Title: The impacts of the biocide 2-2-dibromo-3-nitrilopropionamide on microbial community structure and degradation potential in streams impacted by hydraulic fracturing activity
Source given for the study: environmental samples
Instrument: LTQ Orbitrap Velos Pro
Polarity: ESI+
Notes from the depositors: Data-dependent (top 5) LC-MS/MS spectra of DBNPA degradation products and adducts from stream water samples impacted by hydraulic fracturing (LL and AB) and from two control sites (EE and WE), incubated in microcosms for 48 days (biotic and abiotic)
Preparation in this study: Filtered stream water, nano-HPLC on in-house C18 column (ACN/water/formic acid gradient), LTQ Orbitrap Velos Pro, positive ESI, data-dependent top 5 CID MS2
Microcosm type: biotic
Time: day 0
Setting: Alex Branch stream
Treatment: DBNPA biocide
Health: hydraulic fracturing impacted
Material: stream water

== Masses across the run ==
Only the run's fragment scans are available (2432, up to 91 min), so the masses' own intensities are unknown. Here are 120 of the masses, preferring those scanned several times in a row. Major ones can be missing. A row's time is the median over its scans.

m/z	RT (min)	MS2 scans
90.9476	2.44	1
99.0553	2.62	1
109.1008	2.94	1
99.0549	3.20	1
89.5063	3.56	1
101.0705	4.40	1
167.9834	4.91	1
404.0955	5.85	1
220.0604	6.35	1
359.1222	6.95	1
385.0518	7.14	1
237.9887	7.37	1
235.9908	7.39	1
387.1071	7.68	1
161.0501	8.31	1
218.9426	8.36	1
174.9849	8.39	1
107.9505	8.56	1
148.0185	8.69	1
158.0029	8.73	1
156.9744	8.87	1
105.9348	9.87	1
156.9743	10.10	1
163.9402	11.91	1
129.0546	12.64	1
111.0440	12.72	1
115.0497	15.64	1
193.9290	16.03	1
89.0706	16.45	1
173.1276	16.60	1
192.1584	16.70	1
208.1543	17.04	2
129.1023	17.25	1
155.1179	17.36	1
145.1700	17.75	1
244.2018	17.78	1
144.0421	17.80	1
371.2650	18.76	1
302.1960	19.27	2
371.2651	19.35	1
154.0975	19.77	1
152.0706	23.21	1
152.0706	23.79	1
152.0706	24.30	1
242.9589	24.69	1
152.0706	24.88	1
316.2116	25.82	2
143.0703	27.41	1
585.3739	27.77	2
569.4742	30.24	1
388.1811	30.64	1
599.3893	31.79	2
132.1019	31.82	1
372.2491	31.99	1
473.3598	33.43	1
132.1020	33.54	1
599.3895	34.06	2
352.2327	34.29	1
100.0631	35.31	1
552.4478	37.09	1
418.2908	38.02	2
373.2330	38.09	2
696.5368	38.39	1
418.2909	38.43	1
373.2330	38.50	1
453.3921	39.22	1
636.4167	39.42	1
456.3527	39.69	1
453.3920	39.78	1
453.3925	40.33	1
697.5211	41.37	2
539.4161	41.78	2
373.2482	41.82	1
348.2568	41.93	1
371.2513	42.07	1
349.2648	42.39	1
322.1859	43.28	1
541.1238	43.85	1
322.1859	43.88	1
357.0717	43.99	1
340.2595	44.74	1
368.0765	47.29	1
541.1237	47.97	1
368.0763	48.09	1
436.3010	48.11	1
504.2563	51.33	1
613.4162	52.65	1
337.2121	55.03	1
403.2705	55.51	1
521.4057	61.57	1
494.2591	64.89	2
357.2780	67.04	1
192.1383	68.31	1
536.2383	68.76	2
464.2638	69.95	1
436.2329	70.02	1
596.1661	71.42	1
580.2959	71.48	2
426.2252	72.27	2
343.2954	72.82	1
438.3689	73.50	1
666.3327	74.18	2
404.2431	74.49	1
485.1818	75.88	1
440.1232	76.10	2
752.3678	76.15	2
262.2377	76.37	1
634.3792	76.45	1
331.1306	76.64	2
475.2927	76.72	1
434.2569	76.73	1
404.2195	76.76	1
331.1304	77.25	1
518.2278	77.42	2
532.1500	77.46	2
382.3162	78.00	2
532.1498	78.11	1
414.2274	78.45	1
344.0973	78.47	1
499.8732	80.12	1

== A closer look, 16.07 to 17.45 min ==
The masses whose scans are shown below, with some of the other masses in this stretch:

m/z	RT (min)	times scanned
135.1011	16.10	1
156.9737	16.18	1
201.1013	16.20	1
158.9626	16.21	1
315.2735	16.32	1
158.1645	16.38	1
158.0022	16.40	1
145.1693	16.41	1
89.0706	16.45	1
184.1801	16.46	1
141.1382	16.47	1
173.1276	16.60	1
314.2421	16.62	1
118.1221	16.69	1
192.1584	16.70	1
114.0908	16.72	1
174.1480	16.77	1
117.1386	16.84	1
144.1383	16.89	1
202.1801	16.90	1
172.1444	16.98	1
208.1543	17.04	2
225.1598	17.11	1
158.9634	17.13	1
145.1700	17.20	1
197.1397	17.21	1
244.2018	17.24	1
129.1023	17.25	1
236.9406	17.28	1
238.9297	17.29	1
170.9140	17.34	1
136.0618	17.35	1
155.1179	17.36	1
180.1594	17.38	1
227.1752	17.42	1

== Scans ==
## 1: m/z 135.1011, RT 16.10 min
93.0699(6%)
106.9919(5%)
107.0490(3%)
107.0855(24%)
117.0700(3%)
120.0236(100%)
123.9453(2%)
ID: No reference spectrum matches. Formula: undetermined.

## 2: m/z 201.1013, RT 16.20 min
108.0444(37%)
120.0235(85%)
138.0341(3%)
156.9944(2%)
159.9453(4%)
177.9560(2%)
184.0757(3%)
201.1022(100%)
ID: Best ion formula, uncertain: C12H13N2O+. The call may need more than this one scan.

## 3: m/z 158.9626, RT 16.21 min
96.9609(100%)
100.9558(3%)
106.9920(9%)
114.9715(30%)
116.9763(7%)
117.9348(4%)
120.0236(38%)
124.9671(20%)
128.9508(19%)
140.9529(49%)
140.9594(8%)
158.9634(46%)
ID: Likely salt cluster ion.

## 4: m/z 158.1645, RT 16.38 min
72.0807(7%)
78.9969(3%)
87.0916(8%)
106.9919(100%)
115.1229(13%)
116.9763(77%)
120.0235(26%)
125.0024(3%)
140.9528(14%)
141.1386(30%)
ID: Best ion formula, uncertain: C8H20N3+. Much of the strong signal is not assigned to this ion.

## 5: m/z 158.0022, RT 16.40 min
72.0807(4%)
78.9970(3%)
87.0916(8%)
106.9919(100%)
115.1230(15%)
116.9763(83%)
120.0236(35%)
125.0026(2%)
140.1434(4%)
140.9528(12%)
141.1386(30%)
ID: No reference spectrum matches. Formula: undetermined.

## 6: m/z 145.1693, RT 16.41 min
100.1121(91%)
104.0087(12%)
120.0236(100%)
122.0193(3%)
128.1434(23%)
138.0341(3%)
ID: Ion C8H21N2+, likely [M+H]+ of C8H20N2; structure open.
Fragment ions: 100.1121: C6H14N+; 128.1434: C8H18N+

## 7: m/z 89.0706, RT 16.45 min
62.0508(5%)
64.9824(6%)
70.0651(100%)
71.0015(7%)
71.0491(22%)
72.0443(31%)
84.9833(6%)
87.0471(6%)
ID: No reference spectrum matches. Formula: undetermined. Losses from the precursor: NH3 to 72.0443. Fragments with one fitting formula: 72.0443 C3H6NO+.

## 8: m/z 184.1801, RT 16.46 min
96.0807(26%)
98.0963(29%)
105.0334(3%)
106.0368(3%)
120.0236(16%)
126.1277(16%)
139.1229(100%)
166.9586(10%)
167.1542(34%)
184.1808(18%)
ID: Ion C10H22N3+, likely [M+H]+ of C10H21N3; structure open.
Fragment ions: 96.0807: C6H10N+; 98.0963: C6H12N+; 126.1277: C8H16N+; 139.1229: C8H15N2+; 167.1542: C10H19N2+; 184.1808: C10H22N3+ (precursor)

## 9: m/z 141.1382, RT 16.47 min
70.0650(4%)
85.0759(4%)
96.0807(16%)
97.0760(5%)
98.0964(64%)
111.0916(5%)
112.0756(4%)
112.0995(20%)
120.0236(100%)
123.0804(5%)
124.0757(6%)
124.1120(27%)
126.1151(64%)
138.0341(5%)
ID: Ion C8H17N2+, likely [M+H]+ of C8H16N2; structure open.
Fragment ions: 85.0759: C4H9N2+; 96.0807: C6H10N+; 97.0760: C5H9N2+; 98.0964: C6H12N+; 111.0916: C6H11N2+; 124.1120: C8H14N+

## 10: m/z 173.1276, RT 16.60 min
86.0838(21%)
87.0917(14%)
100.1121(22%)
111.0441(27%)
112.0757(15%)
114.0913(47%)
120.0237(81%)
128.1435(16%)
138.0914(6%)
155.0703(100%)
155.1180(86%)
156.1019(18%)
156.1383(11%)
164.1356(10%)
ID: Ion C8H17N2O2+, likely [M+H]+ of C8H16N2O2; structure open. Much of the strong signal is not assigned to this ion.

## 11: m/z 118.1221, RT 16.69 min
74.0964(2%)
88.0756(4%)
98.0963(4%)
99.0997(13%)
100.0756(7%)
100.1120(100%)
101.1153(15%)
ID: [M+H]+ of C6H15NO; best candidate, uncertain: N,N-Diethylethanolamine, CCN(CC)CCO.
Fragment ions: 100.1120: C6H14N+
Candidates for C6H15NO [M+H]+, with the chance of each: 0.58 N,N-Diethylethanolamine, CCN(CC)CCO; 0.42 something else

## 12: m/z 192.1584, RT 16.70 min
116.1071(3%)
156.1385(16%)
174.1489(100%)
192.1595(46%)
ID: [M+H]+ of C9H21NO3; a weak lead is Triisopropanolamine, CC(O)CN(CC(C)O)CC(C)O or something close to it.
Fragment ions: 156.1385: C9H18NO+; 174.1489: C9H20NO2+; 192.1595: C9H22NO3+ (precursor)
Candidates for C9H21NO3 [M+H]+, with the chance of each: 0.26 Triisopropanolamine, CC(O)CN(CC(C)O)CC(C)O; 0.74 something else

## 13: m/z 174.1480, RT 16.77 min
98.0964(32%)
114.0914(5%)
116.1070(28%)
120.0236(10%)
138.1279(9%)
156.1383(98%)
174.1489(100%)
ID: Comes out with scan 12, and the two masses fit one molecule, C9H21NO3, as [M+H]+ there and [M+H-H2O]+ here. The ion is then C9H20NO2+.
Fragment ions: 98.0964: C6H12N+; 114.0914: C6H12NO+; 116.1070: C6H14NO+; 138.1279: C9H16N+; 156.1383: C9H18NO+; 174.1489: C9H20NO2+ (precursor)

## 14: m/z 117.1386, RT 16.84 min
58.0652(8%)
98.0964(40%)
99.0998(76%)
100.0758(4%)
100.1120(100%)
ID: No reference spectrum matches. Formula: undetermined. Losses from the precursor: NH3 to 100.1120. Fragments with one fitting formula: 100.1120 C6H14N+, 58.0652 C3H8N+.

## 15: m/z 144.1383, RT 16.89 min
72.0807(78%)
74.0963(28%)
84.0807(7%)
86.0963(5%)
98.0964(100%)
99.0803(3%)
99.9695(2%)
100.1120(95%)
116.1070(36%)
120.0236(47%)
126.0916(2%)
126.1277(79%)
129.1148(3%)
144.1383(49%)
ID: Ion C8H18NO+, likely [M+H]+ of C8H17NO; structure open.
Fragment ions: 72.0807: C4H10N+; 74.0963: C4H12N+; 84.0807: C5H10N+; 86.0963: C5H12N+; 98.0964: C6H12N+; 100.1120: C6H14N+; 116.1070: C6H14NO+; 126.1277: C8H16N+; 144.1383: C8H18NO+ (precursor)
Candidates for C8H17NO [M+H]+, with the chance of each: 0.13 3-(diethylamino)butan-2-one, CCN(CC)C(C)C(C)=O; 0.87 something else

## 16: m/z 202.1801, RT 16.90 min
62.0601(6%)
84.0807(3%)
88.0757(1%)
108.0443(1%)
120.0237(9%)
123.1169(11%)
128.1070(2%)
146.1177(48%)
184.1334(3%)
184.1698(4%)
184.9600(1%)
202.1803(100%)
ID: [M+H]+ of C11H23NO2; a weak lead is 4-Hydroxy-1-(2-hydroxyethyl)-2,2,6,6-tetramethylpiperidine, CC1(C)CC(O)CC(C)(C)N1CCO or something close to it.
Fragment ions: 62.0601: C2H8NO+; 84.0807: C5H10N+; 123.1169: C9H15+; 128.1070: C7H14NO+; 146.1177: C7H16NO2+; 184.1698: C11H22NO+; 202.1803: C11H24NO2+ (precursor)
Candidates for C11H23NO2 [M+H]+, with the chance of each: 0.36 4-Hydroxy-1-(2-hydroxyethyl)-2,2,6,6-tetramethylpiperidine, CC1(C)CC(O)CC(C)(C)N1CCO; 0.06 1-(1-hydroxyethyl)-2,2,6,6-tetramethylpiperidin-4-ol, CC(O)N1C(C)(C)CC(O)CC1(C)C; 0.05 1-(2-hydroxyethyl)-2,2,5,5-tetramethylpiperidin-4-ol, CC1(C)CN(CCO)C(C)(C)CC1O; 0.53 something else

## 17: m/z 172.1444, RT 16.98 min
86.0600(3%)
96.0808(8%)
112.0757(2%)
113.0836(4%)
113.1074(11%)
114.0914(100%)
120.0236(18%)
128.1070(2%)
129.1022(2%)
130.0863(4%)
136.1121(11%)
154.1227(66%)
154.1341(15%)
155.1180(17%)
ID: Ion C8H18N3O+, likely [M+H]+ of C8H17N3O; structure open.
Fragment ions: 96.0808: C6H10N+; 113.1074: C6H13N2+; 114.0914: C6H12NO+; 154.1341: C8H16N3+; 155.1180: C8H15N2O+

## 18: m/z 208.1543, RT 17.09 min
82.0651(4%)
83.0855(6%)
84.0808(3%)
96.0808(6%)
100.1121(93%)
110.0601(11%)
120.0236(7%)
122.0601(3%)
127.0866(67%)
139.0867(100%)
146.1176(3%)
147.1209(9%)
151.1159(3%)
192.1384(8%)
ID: Ion formula C9H22NO4+; adduct and structure open. This scan alone may not settle the call. Much of the strong signal is not assigned to this ion.

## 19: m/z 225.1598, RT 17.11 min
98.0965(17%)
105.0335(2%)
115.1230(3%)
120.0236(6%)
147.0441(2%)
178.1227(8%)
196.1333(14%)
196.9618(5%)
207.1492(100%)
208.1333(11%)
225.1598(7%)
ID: Ion C12H21N2O2+, likely [M+H]+ of C12H20N2O2; structure open.
Fragment ions: 98.0965: C6H12N+; 178.1227: C11H16NO+; 196.1333: C11H18NO2+; 207.1492: C12H19N2O+; 208.1333: C12H18NO2+; 225.1598: C12H21N2O2+ (precursor)

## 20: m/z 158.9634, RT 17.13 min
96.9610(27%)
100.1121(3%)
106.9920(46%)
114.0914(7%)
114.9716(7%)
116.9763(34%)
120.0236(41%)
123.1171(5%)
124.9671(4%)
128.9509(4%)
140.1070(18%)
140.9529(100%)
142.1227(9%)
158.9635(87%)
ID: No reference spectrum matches. Formula: undetermined. Losses from the precursor: H2O to 140.9529.

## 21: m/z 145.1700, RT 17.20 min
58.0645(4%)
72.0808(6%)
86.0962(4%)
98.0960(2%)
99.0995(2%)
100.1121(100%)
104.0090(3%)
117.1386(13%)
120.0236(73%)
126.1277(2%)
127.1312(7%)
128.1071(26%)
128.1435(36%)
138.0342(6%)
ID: Ion C8H21N2+, likely [M+H]+ of C8H20N2; structure open.
Fragment ions: 72.0808: C4H10N+; 100.1121: C6H14N+; 117.1386: C6H17N2+; 128.1435: C8H18N+

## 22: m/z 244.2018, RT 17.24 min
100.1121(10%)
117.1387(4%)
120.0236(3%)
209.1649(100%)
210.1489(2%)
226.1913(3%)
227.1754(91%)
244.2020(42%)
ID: Ion C12H26N3O2+, likely [M+H]+ of C12H25N3O2; structure open.
Fragment ions: 100.1121: C6H14N+; 209.1649: C12H21N2O+; 227.1754: C12H23N2O2+; 244.2020: C12H26N3O2+ (precursor)
Candidates for C12H25N3O2 [M+H]+, with the chance of each: 0.14 N'-(6-aminohexyl)hexanediamide, NCCCCCCNC(=O)CCCCC(N)=O; 0.86 something else

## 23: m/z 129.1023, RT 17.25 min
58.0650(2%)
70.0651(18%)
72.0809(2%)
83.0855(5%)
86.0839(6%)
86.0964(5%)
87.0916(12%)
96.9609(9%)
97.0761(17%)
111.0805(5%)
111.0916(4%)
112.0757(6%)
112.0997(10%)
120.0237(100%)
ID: Ion C6H13N2O+, likely [M+H]+ of C6H12N2O; structure open. Much of the strong signal is not assigned to this ion.

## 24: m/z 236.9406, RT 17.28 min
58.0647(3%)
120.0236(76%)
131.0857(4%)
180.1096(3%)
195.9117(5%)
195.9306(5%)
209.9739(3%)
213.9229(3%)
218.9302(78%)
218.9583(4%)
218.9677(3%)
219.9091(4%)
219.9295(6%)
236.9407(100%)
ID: Likely inorganic or metal-containing ion.

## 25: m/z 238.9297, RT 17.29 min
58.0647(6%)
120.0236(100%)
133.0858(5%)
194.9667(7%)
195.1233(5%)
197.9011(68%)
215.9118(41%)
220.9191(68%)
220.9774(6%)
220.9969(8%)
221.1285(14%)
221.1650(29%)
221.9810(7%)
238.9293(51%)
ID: Likely inorganic or metal-containing ion.

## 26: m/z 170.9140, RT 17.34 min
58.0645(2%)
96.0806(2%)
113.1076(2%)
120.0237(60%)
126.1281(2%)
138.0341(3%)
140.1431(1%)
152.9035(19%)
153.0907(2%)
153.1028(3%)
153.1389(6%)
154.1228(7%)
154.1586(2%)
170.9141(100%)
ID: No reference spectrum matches. Formula: undetermined. Losses from the precursor: H2O to 152.9035.

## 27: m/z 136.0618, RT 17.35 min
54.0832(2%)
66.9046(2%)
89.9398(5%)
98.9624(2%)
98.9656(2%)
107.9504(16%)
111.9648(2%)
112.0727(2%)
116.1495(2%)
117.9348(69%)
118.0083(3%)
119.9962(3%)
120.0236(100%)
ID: Best ion formula, uncertain: C5H6N5+. Much of the strong signal is not assigned to this ion.

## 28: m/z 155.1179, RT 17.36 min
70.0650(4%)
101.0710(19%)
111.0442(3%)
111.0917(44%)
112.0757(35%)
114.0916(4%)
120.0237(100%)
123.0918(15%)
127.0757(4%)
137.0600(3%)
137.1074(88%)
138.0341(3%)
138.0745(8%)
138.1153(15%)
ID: Ion C8H15N2O+, likely [M+H]+ of C8H14N2O; structure open.
Fragment ions: 70.0650: C4H8N+; 101.0710: C4H9N2O+; 111.0917: C6H11N2+; 112.0757: C6H10NO+; 114.0916: C6H12NO+; 123.0918: C7H11N2+; 137.1074: C8H13N2+

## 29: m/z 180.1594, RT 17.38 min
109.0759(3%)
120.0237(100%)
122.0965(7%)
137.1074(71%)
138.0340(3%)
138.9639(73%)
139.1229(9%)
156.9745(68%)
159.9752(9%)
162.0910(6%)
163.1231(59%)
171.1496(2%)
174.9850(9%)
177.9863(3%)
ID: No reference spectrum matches. Formula: undetermined.

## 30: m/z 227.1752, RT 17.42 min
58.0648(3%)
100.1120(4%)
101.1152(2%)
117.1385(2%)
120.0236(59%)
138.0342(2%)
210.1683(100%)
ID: Best ion formula, uncertain: C12H23N2O2+. Another ion of the same compound would help confirm this. Much of the strong signal is not assigned to this ion.

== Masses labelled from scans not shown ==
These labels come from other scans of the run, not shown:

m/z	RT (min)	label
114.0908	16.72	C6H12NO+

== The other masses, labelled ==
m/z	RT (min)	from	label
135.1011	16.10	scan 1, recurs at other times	not assigned (perhaps background, or a peak's tail)
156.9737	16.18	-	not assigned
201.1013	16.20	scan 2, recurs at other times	tentatively C12H13N2O+ (perhaps background, or a peak's tail)
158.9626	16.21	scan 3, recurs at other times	probably a salt cluster ion (perhaps background, or a peak's tail)
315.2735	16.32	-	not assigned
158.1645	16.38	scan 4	tentatively C8H20N3+ (the spectrum may be mixed)
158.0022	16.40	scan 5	not assigned
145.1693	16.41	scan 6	probably C8H20N2 [M+H]+
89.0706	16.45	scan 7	not assigned
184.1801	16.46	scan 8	probably C10H21N3 [M+H]+
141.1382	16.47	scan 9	probably C8H16N2 [M+H]+
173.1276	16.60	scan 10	probably C8H16N2O2 [M+H]+ (the spectrum may be mixed)
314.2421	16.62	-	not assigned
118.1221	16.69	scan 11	tentatively N,N-Diethylethanolamine, C6H15NO [M+H]+, usually a lab contaminant
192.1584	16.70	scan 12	tentatively Triisopropanolamine or an isomer, C9H21NO3 [M+H]+, usually a lab contaminant
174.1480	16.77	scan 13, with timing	probably [M+H-H2O]+ of the molecule that gives 192.1584 (tentatively Triisopropanolamine or an isomer), usually a lab contaminant
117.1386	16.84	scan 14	not assigned
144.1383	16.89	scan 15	probably C8H17NO [M+H]+
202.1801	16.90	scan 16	tentatively 4-Hydroxy-1-(2-hydroxyethyl)-2,2,6,6-tetramethylpiperidine or an isomer, C11H23NO2 [M+H]+, usually a lab contaminant
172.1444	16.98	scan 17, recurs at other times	probably C8H17N3O [M+H]+ (perhaps background, or a peak's tail)
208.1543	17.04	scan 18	probably C9H22NO4+ (the spectrum may be mixed)
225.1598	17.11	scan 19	probably C12H20N2O2 [M+H]+
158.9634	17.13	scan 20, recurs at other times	not assigned (perhaps background, or a peak's tail)
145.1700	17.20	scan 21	probably C8H20N2 [M+H]+
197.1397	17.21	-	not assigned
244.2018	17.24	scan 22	probably C12H25N3O2 [M+H]+
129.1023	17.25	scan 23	probably C6H12N2O [M+H]+ (the spectrum may be mixed)
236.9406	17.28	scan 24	probably an inorganic or metal-containing ion
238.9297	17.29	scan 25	probably an inorganic or metal-containing ion
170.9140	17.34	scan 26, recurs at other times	not assigned (perhaps background, or a peak's tail)
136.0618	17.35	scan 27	tentatively C5H6N5+ (the spectrum may be mixed)
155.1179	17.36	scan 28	probably C8H14N2O [M+H]+
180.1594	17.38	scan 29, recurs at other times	not assigned (perhaps background, or a peak's tail)
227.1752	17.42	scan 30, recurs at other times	tentatively C12H23N2O2+ (the spectrum may be mixed) (perhaps background, or a peak's tail)

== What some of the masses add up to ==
- At 16.70 min, 2 masses probably come from one molecule, tentatively Triisopropanolamine or an isomer (C9H21NO3), usually a lab contaminant: 192.1584 [M+H]+ and 174.1480 [M+H-H2O]+.